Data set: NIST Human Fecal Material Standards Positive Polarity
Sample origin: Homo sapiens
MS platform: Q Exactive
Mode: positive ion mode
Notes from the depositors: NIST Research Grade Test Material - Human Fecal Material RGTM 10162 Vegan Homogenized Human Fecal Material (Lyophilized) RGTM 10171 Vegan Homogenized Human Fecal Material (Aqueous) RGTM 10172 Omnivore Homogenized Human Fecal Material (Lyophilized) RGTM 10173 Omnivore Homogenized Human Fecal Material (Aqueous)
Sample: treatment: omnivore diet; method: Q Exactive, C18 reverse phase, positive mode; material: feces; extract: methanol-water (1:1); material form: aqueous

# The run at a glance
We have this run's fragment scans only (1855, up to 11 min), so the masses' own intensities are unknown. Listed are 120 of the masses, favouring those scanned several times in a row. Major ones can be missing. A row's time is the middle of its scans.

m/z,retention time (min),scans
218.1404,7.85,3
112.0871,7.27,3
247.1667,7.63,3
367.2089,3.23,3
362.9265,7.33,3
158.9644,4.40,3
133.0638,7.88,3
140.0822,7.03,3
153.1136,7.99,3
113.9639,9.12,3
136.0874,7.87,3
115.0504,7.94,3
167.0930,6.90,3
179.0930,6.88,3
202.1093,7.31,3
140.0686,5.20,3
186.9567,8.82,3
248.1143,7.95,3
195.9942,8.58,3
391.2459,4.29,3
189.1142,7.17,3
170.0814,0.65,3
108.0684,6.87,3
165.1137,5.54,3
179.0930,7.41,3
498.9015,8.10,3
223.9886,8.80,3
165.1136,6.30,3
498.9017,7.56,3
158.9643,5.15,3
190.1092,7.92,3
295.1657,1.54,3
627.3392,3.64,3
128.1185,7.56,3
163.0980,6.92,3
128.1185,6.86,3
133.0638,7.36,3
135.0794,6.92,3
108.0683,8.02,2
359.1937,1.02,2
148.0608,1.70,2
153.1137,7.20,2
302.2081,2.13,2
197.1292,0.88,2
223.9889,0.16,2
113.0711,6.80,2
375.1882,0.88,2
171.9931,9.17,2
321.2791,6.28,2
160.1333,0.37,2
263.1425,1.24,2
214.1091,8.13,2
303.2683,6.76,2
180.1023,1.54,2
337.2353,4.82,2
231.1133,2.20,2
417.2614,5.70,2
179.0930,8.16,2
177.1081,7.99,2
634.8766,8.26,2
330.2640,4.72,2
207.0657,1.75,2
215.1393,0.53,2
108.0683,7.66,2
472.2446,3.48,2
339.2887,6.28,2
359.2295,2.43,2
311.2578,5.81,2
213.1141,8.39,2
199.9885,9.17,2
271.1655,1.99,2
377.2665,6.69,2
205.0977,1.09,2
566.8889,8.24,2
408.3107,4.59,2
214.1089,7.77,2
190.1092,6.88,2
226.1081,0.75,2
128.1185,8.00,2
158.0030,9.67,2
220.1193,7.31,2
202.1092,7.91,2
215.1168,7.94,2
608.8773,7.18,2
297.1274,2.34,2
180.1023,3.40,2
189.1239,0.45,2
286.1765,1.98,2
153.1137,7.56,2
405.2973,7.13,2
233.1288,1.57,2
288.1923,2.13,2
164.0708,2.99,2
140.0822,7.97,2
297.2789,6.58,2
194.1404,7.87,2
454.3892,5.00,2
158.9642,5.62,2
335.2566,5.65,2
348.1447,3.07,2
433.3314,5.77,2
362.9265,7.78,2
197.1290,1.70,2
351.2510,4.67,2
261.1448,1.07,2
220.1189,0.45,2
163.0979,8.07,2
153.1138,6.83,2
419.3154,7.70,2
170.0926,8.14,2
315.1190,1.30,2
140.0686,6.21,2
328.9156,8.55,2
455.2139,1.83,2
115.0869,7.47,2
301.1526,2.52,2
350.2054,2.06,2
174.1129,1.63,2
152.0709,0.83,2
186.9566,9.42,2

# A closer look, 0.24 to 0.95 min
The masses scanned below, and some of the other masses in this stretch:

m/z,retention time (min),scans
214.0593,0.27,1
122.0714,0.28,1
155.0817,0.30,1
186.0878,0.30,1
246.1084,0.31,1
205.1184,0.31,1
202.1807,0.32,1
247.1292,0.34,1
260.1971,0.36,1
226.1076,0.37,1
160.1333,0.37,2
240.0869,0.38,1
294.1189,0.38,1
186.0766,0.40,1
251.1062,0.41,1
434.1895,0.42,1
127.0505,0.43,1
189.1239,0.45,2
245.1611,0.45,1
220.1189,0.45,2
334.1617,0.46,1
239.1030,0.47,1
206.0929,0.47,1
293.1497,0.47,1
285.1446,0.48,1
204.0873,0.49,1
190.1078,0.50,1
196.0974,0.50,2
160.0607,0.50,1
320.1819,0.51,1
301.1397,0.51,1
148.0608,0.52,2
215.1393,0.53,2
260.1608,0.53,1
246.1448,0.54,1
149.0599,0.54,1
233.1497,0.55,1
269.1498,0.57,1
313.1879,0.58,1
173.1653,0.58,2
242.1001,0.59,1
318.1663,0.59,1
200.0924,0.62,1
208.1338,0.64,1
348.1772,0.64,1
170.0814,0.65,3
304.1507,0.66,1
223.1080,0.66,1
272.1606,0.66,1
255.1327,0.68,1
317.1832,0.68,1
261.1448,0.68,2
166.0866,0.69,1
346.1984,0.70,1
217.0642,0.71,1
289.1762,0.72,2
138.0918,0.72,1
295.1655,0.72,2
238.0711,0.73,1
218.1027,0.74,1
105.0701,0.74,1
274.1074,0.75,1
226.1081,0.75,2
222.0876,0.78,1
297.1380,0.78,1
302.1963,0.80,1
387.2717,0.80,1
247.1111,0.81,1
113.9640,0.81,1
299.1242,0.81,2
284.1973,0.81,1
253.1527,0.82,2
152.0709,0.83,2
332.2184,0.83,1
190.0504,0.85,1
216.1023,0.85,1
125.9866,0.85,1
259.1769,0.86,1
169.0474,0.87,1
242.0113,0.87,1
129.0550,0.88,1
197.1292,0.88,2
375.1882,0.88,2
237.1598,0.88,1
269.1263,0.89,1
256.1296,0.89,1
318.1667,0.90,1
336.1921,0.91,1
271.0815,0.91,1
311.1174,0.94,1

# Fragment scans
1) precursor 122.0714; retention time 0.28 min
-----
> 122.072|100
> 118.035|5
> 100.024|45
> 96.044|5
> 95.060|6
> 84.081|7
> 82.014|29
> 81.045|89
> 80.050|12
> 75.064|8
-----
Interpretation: Composition C6H8N3+; not identified further. Estimated probability 1.00.
Peak assignments:
- 122.072: C6H8N3+ precursor
- 95.060: C5H7N2+ loss of HCN
- 81.045: C4H5N2+ loss of C2H3N
- 80.050: C5H6N+ loss of CH2N2

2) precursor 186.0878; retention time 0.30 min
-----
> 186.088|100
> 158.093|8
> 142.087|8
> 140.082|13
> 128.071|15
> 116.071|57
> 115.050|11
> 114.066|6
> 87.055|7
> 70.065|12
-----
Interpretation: Ion formula probably C7H12N3O3+. Estimated probability 0.81.
Ranked candidates for C7H11N3O3 [M+H]+:
- N=C(N)C(=O)N1CCCC1C(=O)O (in silico) (0.11)
- something else (0.89)
Peak assignments:
- 186.088: C7H12N3O3+ precursor
- 158.093: C6H12N3O2+ loss of CO
- 140.082: C6H10N3O+ loss of CH2O2
- 128.071: C6H10NO2+ loss of CH2N2O
- 116.071: C5H10NO2+ loss of C2H2N2O
- 115.050: C4H7N2O2+ loss of C3H5NO
- 114.066: C4H8N3O+ loss of C3H4O2
- 87.055: C3H7N2O+ loss of C4H5NO2
- 70.065: C4H8N+

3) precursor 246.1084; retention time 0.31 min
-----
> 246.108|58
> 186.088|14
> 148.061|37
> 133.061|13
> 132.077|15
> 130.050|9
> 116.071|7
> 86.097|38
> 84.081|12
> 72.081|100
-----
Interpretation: Composition C9H16N3O5+; not identified further. Estimated probability 0.96.
Peak assignments:
- 246.108: C9H16N3O5+ precursor
- 186.088: C7H12N3O3+ loss of C2H4O2
- 148.061: C5H10NO4+ loss of C4H6N2O
- 133.061: C4H9N2O3+
- 132.077: C4H10N3O2+
- 130.050: C5H8NO3+
- 116.071: C5H10NO2+
- 86.097: C5H12N+
- 84.081: C5H10N+
- 72.081: C4H10N+

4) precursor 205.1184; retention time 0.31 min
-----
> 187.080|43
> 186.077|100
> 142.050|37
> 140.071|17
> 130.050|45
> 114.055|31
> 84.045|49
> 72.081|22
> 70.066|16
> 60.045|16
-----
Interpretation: Ion formula probably C8H17N2O4+. Estimated probability 0.80. Class: Carboxylic acids and derivatives.
Peak assignments:
- 142.050: C6H8NO3+
- 140.071: C7H10NO2+
- 130.050: C5H8NO3+ loss of C3H9NO
- 114.055: C5H8NO2+ loss of C3H9NO2
- 84.045: C4H6NO+
- 72.081: C4H10N+
- 70.066: C4H8N+
- 60.045: C2H6NO+

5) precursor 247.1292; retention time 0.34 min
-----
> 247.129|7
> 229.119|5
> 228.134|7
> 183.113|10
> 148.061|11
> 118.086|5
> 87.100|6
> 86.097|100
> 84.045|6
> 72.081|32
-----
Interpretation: Composition C10H19N2O5+; not identified further. Estimated probability 1.00. Class: Carboxylic acids and derivatives.
Peak assignments:
- 247.129: C10H19N2O5+ precursor
- 229.119: C10H17N2O4+ loss of H2O
- 183.113: C9H15N2O2+ loss of CH2O2 + H2O
- 148.061: C5H10NO4+ loss of C5H9NO
- 118.086: C5H12NO2+
- 86.097: C5H12N+
- 84.045: C4H6NO+
- 72.081: C4H10N+

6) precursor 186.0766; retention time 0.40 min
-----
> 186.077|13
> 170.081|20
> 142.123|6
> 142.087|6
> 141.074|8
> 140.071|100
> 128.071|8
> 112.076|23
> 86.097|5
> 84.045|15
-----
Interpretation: Composition C8H12NO4+; not identified further. Estimated probability 1.00.
Peak assignments:
- 186.077: C8H12NO4+ precursor
- 142.087: C7H12NO2+ loss of CO2
- 140.071: C7H10NO2+ loss of CH2O2
- 128.071: C6H10NO2+ loss of C2H2O2
- 112.076: C6H10NO+ loss of C2H2O3
- 86.097: C5H12N+ loss of C3O4
- 84.045: C4H6NO+

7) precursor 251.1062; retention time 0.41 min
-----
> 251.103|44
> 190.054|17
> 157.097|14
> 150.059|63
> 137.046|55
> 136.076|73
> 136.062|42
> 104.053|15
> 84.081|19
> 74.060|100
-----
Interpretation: Composition C9H19N2O4S+; not identified further. Estimated probability 0.99. Class: Carboxylic acids and derivatives.
Peak assignments:
- 190.054: C7H12NO3S+ loss of C2H7NO
- 157.097: C7H13N2O2+ loss of C2H6O2S
- 150.059: C5H12NO2S+
- 136.076: C8H10NO+
- 104.053: C4H10NS+
- 84.081: C5H10N+
- 74.060: C3H8NO+

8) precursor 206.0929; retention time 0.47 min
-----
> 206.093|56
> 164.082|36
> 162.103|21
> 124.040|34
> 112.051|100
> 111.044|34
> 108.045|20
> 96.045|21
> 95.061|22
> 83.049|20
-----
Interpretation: Composition C10H12N3O2+; not identified further. Another ion of the same compound would help confirm this. Estimated probability 0.93.
Peak assignments:
- 206.093: C10H12N3O2+ precursor
- 164.082: C8H10N3O+ loss of C2H2O
- 162.103: C9H12N3+ loss of CO2
- 124.040: C6H6NO2+ loss of C4H6N2
- 112.051: C4H6N3O+ loss of C6H6O
- 111.044: C6H7O2+ loss of C4H5N3
- 108.045: C6H6NO+ loss of C4H6N2O
- 96.045: C5H6NO+
- 95.061: C5H7N2+
- 83.049: C5H7O+

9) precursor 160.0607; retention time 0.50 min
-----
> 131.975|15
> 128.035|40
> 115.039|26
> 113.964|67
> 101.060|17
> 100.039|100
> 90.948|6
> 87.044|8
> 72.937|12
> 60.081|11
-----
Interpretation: Ion C6H10NO4+, likely [M+H]+ of C6H9NO4; structure open. Estimated probability 0.93.
Ranked candidates for C6H9NO4 [M+H]+:
- COC(=O)CCC(=O)C(N)=O (in silico) (0.17)
- something else (0.83)
Peak assignments:
- 128.035: C5H6NO3+ loss of CH4O
- 115.039: C5H7O3+ loss of CH3NO
- 101.060: C5H9O2+ loss of CHNO2
- 100.039: C4H6NO2+ loss of C2H4O2
- 87.044: C4H7O2+ loss of C2H3NO2
- 60.081: C3H10N+ loss of C3O4

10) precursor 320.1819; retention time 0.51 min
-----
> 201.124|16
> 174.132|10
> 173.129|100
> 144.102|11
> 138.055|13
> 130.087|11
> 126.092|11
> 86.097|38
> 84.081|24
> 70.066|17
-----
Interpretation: Ion C13H26N3O6+, likely [M+H]+ of C13H25N3O6; structure open. Estimated probability 0.79.
Ranked candidates for C13H25N3O6 [M+H]+:
- Ser-Ile-Thr, CCC(C)C(NC(=O)C(N)CO)C(=O)NC(C(=O)O)C(C)O (0.38)
- Ser-Leu-Thr, CC(C)CC(NC(=O)C(N)CO)C(=O)NC(C(=O)O)C(C)O (0.11)
- CCC(C)C(NC(=O)C(N)CO)C(=O)NC(CO)C(=O)OC (in silico) (0.03)
- something else (0.48)
Peak assignments:
- 201.124: C9H17N2O3+
- 173.129: C8H17N2O2+
- 144.102: C7H14NO2+
- 138.055: C7H8NO2+
- 130.087: C6H12NO2+
- 126.092: C7H12NO+
- 86.097: C5H12N+
- 84.081: C5H10N+
- 70.066: C4H8N+

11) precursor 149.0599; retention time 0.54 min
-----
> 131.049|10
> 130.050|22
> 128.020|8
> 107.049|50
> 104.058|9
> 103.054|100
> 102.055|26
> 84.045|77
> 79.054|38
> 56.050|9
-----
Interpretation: Ion C9H9O2+, likely [M+H]+ of C9H8O2; structure open. Estimated probability 0.99.
Peak assignments:
- 131.049: C9H7O+ loss of H2O
- 107.049: C7H7O+ loss of C2H2O
- 103.054: C8H7+ loss of CH2O2
- 79.054: C6H7+ loss of C3H2O2

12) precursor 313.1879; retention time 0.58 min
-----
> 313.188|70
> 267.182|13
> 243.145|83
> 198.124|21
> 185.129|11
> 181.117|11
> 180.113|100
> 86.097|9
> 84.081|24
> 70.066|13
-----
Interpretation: Ion C14H25N4O4+, likely [M+H]+ of C14H24N4O4; structure open. Estimated probability 0.73.
Peak assignments:
- 313.188: C14H25N4O4+ precursor
- 267.182: C13H23N4O2+ loss of CH2O2
- 243.145: C10H19N4O3+ loss of C4H6O
- 198.124: C9H16N3O2+
- 185.129: C9H17N2O2+
- 180.113: C9H14N3O+
- 86.097: C5H12N+
- 84.081: C5H10N+
- 70.066: C4H8N+

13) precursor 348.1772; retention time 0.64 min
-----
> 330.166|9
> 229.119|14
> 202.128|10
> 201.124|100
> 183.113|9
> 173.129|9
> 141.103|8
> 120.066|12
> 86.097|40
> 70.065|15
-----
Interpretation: Ion C14H26N3O7+, likely [M+H]+ of C14H25N3O7; structure open. Estimated probability 0.98. Class: Polypeptides.
Ranked candidates for C14H25N3O7 [M+H]+:
- Asp-Leu-Thr, CC(C)CC(NC(=O)C(N)CC(=O)O)C(=O)NC(C(=O)O)C(C)O (0.13)
- Asp-Ile-Thr, CCC(C)C(NC(=O)C(N)CC(=O)O)C(=O)NC(C(=O)O)C(C)O (0.07)
- something else (0.80)
Peak assignments:
- 330.166: C14H24N3O6+ loss of H2O
- 229.119: C10H17N2O4+
- 201.124: C9H17N2O3+
- 183.113: C9H15N2O2+
- 173.129: C8H17N2O2+
- 141.103: C7H13N2O+
- 120.066: C4H10NO3+
- 86.097: C5H12N+
- 70.065: C4H8N+

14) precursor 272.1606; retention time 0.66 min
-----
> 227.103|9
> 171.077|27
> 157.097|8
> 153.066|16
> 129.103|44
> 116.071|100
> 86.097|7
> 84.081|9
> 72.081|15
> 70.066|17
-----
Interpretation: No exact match. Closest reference: Valylproline, CC(C)C(N)C(=O)N1CCCC1C(=O)O ([M+H]+ 215.1390), shifted by +57.0215 (+C2H3NO). Likely C12H21N3O4, observed as [M+H]+. Treat the relationship as a lead only.
Peak assignments:
- 227.103: C10H15N2O4+ loss of C2H7N
- 129.103: C6H13N2O+
- 116.071: C5H10NO2+
- 86.097: C5H12N+
- 84.081: C5H10N+
- 72.081: C4H10N+
- 70.066: C4H8N+

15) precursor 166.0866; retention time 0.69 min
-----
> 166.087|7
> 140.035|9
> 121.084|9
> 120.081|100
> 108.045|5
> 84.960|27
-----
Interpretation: [M+H]+ of C9H11NO2. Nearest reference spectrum Phenylalanine, NC(Cc1ccccc1)C(=O)O; the fit is partial, so an isomer is as likely.
Peak assignments:
- 166.087: C9H12NO2+ precursor
- 120.081: C8H10N+ loss of CH2O2

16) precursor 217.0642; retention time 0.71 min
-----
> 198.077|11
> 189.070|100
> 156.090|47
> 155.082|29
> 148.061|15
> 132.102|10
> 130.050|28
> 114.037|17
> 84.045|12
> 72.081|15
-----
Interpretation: Ion formula probably C8H13N2O3S+. Estimated probability 0.76.
Peak assignments:
- 189.070: C7H13N2O2S+ loss of CO
- 155.082: C7H11N2O2+ loss of CH2OS
- 130.050: C5H8NO3+ loss of C3H5NS
- 114.037: C5H8NS+
- 84.045: C4H6NO+
- 72.081: C4H10N+

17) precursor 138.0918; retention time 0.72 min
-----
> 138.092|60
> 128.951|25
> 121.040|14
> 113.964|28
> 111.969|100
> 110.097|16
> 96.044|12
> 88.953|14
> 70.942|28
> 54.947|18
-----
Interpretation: Ion formula probably C8H12NO+. This spectrum alone may not be enough to confirm it.

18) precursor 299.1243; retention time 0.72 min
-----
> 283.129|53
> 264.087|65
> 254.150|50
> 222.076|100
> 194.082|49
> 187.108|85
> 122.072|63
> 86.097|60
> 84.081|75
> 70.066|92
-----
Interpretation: Ion formula probably C13H19N2O6+. Estimated probability 0.70.
Peak assignments:
- 264.087: C13H14NO5+ loss of H2O + NH3
- 222.076: C11H12NO4+ loss of C2H7NO2
- 194.082: C10H12NO3+
- 187.108: C8H15N2O3+
- 86.097: C5H12N+
- 84.081: C5H10N+
- 70.066: C4H8N+

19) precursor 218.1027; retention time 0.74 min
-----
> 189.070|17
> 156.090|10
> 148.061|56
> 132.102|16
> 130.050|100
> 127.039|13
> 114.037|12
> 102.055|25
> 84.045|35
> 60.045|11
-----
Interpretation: Ion C9H16NO5+, likely [M+H]+ of C9H15NO5; structure open. Estimated probability 0.99.
Ranked candidates for C9H15NO5 [M+H]+:
- 2-(butanoylamino)pentanedioic acid, CCCC(=O)NC(CCC(=O)O)C(=O)O (0.46)
- something else (0.54)
Peak assignments:
- 148.061: C5H10NO4+ loss of C4H6O
- 132.102: C6H14NO2+ loss of C3H2O3
- 130.050: C5H8NO3+ loss of C4H8O2
- 127.039: C6H7O3+ loss of C3H9NO2
- 102.055: C4H8NO2+
- 84.045: C4H6NO+
- 60.045: C2H6NO+

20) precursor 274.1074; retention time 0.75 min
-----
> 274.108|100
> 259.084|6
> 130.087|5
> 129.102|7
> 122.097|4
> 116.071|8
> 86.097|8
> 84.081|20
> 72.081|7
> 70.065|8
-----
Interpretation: Ion formula probably C15H16NO4+. Estimated probability 0.78.
Peak assignments:
- 274.108: C15H16NO4+ precursor
- 259.084: C14H13NO4+•
- 122.097: C8H12N+
- 116.071: C5H10NO2+
- 84.081: C5H10N+
- 72.081: C4H10N+
- 70.065: C4H8N+

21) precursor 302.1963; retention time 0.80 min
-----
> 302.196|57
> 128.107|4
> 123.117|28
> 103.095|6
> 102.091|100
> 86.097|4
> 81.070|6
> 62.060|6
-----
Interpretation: [M+H]+ of C15H27NO5; best candidate, uncertain: CC1(C)CC(OC(=O)CCC(=O)O)CC(C)(C)N1CCO. Estimated probability 0.66.
Ranked candidates for C15H27NO5 [M+H]+:
- CC1(C)CC(OC(=O)CCC(=O)O)CC(C)(C)N1CCO (0.66)
- CC1(C)CC(O)CC(C)(C)N1CCOC(=O)CCC(=O)O (0.05)
- CCON1C(C)(C)CC(OC(=O)CCC(=O)O)CC1(C)C (0.04)
- CC(O)N1C(C)(C)CC(OC(=O)CCC(=O)O)CC1(C)C (0.03)
- something else (0.22)
Peak assignments:
- 302.196: C15H28NO5+ precursor
- 128.107: C7H14NO+
- 123.117: C9H15+
- 102.091: C5H12NO+
- 86.097: C5H12N+
- 81.070: C6H9+
- 62.060: C2H8NO+

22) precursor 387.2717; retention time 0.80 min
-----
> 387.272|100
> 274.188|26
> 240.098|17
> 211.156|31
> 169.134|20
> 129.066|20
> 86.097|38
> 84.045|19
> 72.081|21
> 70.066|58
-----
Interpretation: Ion C17H35N6O4+, likely [M+H]+ of C17H34N6O4; structure open. Estimated probability 0.98.
Peak assignments:
- 387.272: C17H35N6O4+ precursor
- 274.188: C11H24N5O3+
- 211.156: C10H19N4O+
- 169.134: C9H17N2O+
- 129.066: C5H9N2O2+
- 86.097: C5H12N+
- 84.045: C4H6NO+
- 72.081: C4H10N+
- 70.066: C4H8N+

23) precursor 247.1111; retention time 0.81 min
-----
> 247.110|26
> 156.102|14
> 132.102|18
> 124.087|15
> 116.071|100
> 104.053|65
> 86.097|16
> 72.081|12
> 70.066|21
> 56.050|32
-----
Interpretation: Tentatively Methionylproline, CSCCC(N)C(=O)N1CCCC1C(=O)O or a related isomer (C10H18N2O3S, [M+H]+). Estimated probability 0.68. Class: Carboxylic acids and derivatives.
Peak assignments:
- 247.110: C10H19N2O3S+ precursor
- 156.102: C8H14NO2+ loss of C2H5NOS
- 132.102: C6H14NO2+
- 116.071: C5H10NO2+
- 104.053: C4H10NS+
- 86.097: C5H12N+
- 72.081: C4H10N+
- 70.066: C4H8N+
- 56.050: C3H6N+

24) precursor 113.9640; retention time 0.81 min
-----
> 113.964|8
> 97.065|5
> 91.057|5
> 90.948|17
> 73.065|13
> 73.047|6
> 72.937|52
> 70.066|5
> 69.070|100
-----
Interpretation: Likely iron adduct ion: FeC2H4NO+. This scan alone may not settle the call. Estimated probability 0.95.

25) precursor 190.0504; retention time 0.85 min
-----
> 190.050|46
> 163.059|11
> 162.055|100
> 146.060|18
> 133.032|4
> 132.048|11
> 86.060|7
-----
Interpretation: [M+H]+ of C10H7NO3; best candidate, uncertain: Kynurenic acid, O=C(O)c1cc(=O)c2ccccc2[nH]1. Estimated probability 0.57. Class: Quinolines and derivatives.
Ranked candidates for C10H7NO3 [M+H]+:
- Kynurenic acid, O=C(O)c1cc(=O)c2ccccc2[nH]1 (0.57)
- 8-hydroxy-2-quinolinecarboxylic acid, O=C(O)c1ccc2cccc(O)c2n1 (0.05)
- something else (0.38)
Peak assignments:
- 190.050: C10H8NO3+ precursor
- 162.055: C9H8NO2+ loss of CO
- 146.060: C9H8NO+ loss of CO2

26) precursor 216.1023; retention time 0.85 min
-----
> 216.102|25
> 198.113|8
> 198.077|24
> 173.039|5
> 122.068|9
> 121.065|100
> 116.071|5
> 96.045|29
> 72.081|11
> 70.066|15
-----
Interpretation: Composition C13H14NO2+; not identified further. Estimated probability 1.00.
Peak assignments:
- 216.102: C13H14NO2+ precursor
- 121.065: C8H9O+ loss of C5H5NO
- 116.071: C5H10NO2+
- 96.045: C5H6NO+
- 70.066: C4H8N+

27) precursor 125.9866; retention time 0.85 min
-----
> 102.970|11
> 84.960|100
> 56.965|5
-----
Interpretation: Likely calcium adduct ion: CaC3H4NO2+. Estimated probability 0.65.

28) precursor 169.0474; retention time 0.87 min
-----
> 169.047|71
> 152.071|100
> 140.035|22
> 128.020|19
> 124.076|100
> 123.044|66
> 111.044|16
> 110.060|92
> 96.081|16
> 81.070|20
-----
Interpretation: Small ions: 140.035 C6H6NO3+.

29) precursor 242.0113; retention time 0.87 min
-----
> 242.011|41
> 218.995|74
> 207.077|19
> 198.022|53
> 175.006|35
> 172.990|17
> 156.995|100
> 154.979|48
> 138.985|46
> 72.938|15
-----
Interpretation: Likely iron adduct ion: FeC8H12NO4+. Estimated probability 0.77.

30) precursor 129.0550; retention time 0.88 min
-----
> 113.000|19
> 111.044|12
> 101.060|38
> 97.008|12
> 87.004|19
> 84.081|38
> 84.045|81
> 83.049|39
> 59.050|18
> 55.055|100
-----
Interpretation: Mass differences fit H2O to 111.044, CO to 101.060, CH2O2 to 83.049, C2H2O3 to 55.055. Small ions: 111.044 C6H7O2+, 101.060 C5H9O2+, 84.045 C4H6NO+, 83.049 C5H7O+, 59.050 C3H7O+, 55.055 C4H7+.

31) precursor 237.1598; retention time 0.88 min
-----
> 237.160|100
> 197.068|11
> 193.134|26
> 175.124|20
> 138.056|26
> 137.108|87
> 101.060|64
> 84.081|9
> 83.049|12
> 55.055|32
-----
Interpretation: Ion formula probably C13H21N2O2+. Estimated probability 0.75.
Peak assignments:
- 237.160: C13H21N2O2+ precursor
- 193.134: C11H17N2O+ loss of C2H4O
- 175.124: C11H15N2+ loss of C2H6O2
- 138.056: C7H8NO2+ loss of C6H13N
- 137.108: C8H13N2+
- 101.060: C5H9O2+
- 84.081: C5H10N+
- 83.049: C5H7O+
- 55.055: C4H7+

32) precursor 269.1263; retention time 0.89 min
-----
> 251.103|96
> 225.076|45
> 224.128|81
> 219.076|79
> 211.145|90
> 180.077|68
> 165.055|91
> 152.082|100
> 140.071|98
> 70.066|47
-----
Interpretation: Ion C11H22KN2O3+, likely [M+K]+ of C11H22N2O3; structure open. Another ion of the same compound would help confirm this. Estimated probability 0.73.
Peak assignments:
- 211.145: C11H19N2O2+
- 140.071: C7H10NO2+
- 70.066: C4H8N+

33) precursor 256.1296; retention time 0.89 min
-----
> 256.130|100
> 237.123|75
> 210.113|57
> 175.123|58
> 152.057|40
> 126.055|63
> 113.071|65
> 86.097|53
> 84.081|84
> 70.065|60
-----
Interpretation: Ion C11H18N3O4+, likely [M+H]+ of C11H17N3O4; structure open. Estimated probability 0.75.
Peak assignments:
- 256.130: C11H18N3O4+ precursor
- 126.055: C6H8NO2+
- 113.071: C5H9N2O+
- 86.097: C5H12N+
- 84.081: C5H10N+
- 70.065: C4H8N+

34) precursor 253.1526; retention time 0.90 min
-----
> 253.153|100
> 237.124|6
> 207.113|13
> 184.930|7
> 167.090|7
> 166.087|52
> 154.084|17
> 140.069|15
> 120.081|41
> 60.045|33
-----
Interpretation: Elutes with scan 32, and the two masses fit one molecule, C11H22N2O3, as [M+K]+ there and [M+Na]+ here. So this ion is probably C11H22N2NaO3+.
Peak assignments:
- 253.153: C11H22N2NaO3+ precursor
- 166.087: C9H12NO2+
- 154.084: C6H13NNaO2+ loss of C5H9NO
- 140.069: C5H11NNaO2+
- 120.081: C8H10N+
- 60.045: C2H6NO+

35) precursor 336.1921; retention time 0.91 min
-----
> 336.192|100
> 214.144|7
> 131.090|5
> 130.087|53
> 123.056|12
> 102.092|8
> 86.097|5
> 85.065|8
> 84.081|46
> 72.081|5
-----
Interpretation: Ion C17H26N3O4+, likely [M+H]+ of C17H25N3O4; structure open. Estimated probability 0.72.
Peak assignments:
- 336.192: C17H26N3O4+ precursor
- 214.144: C11H20NO3+
- 130.087: C6H12NO2+
- 123.056: C6H7N2O+
- 102.092: C5H12NO+
- 86.097: C5H12N+
- 85.065: C5H9O+
- 84.081: C5H10N+
- 72.081: C4H10N+

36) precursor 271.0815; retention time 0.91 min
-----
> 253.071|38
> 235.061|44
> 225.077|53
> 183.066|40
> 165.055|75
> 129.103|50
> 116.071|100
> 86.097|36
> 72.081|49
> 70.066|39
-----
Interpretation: Mass differences fit H2O to 253.071, 2 H2O to 235.061, CH2O2 to 225.077. Small ions: 116.071 C5H10NO2+, 70.066 C4H8N+.

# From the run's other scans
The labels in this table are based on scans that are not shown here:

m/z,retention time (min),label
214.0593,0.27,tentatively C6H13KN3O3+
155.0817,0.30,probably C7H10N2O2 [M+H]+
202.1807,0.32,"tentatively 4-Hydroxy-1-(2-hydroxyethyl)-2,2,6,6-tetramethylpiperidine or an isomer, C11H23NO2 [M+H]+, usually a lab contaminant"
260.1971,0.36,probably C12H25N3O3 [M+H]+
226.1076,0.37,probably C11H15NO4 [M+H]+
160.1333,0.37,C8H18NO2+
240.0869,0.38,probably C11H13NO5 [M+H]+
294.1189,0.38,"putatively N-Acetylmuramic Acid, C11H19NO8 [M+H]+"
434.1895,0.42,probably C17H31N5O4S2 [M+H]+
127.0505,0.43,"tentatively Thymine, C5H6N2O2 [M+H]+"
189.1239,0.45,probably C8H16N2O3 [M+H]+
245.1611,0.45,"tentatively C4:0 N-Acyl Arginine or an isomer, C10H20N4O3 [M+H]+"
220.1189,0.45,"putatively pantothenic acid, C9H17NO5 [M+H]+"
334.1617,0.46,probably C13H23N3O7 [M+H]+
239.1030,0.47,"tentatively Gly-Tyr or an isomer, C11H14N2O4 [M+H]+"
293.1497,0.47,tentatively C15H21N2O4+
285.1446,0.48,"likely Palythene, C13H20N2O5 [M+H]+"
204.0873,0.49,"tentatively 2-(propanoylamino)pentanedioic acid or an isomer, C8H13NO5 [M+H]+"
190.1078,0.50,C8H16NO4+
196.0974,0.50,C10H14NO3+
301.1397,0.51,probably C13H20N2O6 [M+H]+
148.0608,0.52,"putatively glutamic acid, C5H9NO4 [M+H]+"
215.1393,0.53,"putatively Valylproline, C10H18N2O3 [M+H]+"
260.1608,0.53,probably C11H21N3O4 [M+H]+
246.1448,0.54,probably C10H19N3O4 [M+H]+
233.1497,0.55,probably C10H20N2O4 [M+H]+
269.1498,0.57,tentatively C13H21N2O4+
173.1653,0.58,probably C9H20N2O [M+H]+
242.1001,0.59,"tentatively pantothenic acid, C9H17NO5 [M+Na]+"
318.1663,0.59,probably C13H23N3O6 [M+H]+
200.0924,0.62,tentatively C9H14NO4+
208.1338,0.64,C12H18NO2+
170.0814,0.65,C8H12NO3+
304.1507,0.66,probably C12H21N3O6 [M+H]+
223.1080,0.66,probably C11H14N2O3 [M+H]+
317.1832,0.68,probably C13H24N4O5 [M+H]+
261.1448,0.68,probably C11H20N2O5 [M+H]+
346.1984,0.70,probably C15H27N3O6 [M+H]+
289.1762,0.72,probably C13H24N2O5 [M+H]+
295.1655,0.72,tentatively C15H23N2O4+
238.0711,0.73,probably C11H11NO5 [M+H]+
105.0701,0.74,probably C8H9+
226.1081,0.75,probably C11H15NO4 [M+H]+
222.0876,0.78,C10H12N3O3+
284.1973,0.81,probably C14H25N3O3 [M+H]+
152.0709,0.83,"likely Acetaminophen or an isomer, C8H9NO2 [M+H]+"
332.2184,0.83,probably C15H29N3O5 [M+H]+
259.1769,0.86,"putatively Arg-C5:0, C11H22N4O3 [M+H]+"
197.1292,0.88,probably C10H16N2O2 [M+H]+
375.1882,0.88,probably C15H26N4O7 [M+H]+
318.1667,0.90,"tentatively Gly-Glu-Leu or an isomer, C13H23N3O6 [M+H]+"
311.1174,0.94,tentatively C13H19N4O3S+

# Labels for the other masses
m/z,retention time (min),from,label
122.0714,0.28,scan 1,C6H8N3+
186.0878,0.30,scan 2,tentatively C7H12N3O3+
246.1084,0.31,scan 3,C9H16N3O5+
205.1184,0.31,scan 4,tentatively C8H17N2O4+
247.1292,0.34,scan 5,C10H19N2O5+
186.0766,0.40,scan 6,C8H12NO4+
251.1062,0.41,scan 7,C9H19N2O4S+
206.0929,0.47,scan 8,probably C10H12N3O2+
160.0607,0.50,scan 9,probably C6H9NO4 [M+H]+
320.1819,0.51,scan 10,probably C13H25N3O6 [M+H]+
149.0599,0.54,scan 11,probably C9H8O2 [M+H]+
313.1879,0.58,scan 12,probably C14H24N4O4 [M+H]+
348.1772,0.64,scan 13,probably C14H25N3O7 [M+H]+
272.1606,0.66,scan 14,probably C12H21N3O4 [M+H]+
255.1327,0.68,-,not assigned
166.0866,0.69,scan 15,"tentatively Phenylalanine or an isomer, C9H11NO2 [M+H]+"
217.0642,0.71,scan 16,tentatively C8H13N2O3S+
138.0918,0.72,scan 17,tentatively C8H12NO+
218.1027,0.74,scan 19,probably C9H15NO5 [M+H]+
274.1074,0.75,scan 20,tentatively C15H16NO4+
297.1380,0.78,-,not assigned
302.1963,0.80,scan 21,"tentatively CC1(C)CC(OC(=O)CCC(=O)O)CC(C)(C)N1CCO, C15H27NO5 [M+H]+, usually a lab contaminant"
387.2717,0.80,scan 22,probably C17H34N6O4 [M+H]+
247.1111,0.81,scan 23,"tentatively Methionylproline or an isomer, C10H18N2O3S [M+H]+"
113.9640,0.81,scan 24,probably an iron adduct ion
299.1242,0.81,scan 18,tentatively C13H19N2O6+
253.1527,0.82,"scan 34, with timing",probably [M+Na]+ of the molecule that gives 269.1263 (C11H22N2O3)
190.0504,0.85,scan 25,"tentatively Kynurenic acid, C10H7NO3 [M+H]+"
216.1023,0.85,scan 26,C13H14NO2+
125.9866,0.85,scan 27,probably a calcium adduct ion
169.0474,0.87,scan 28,not assigned
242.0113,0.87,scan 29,probably an iron adduct ion
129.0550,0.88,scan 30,not assigned
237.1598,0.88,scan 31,tentatively C13H21N2O2+
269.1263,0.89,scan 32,probably C11H22N2O3 [M+K]+
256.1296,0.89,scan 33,probably C11H17N3O4 [M+H]+
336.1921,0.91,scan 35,probably C17H25N3O4 [M+H]+
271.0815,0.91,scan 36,not assigned

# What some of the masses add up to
- At 0.89 min, 2 masses probably come from one molecule, C11H22N2O3: 269.1263 [M+K]+ and 253.1527 [M+Na]+.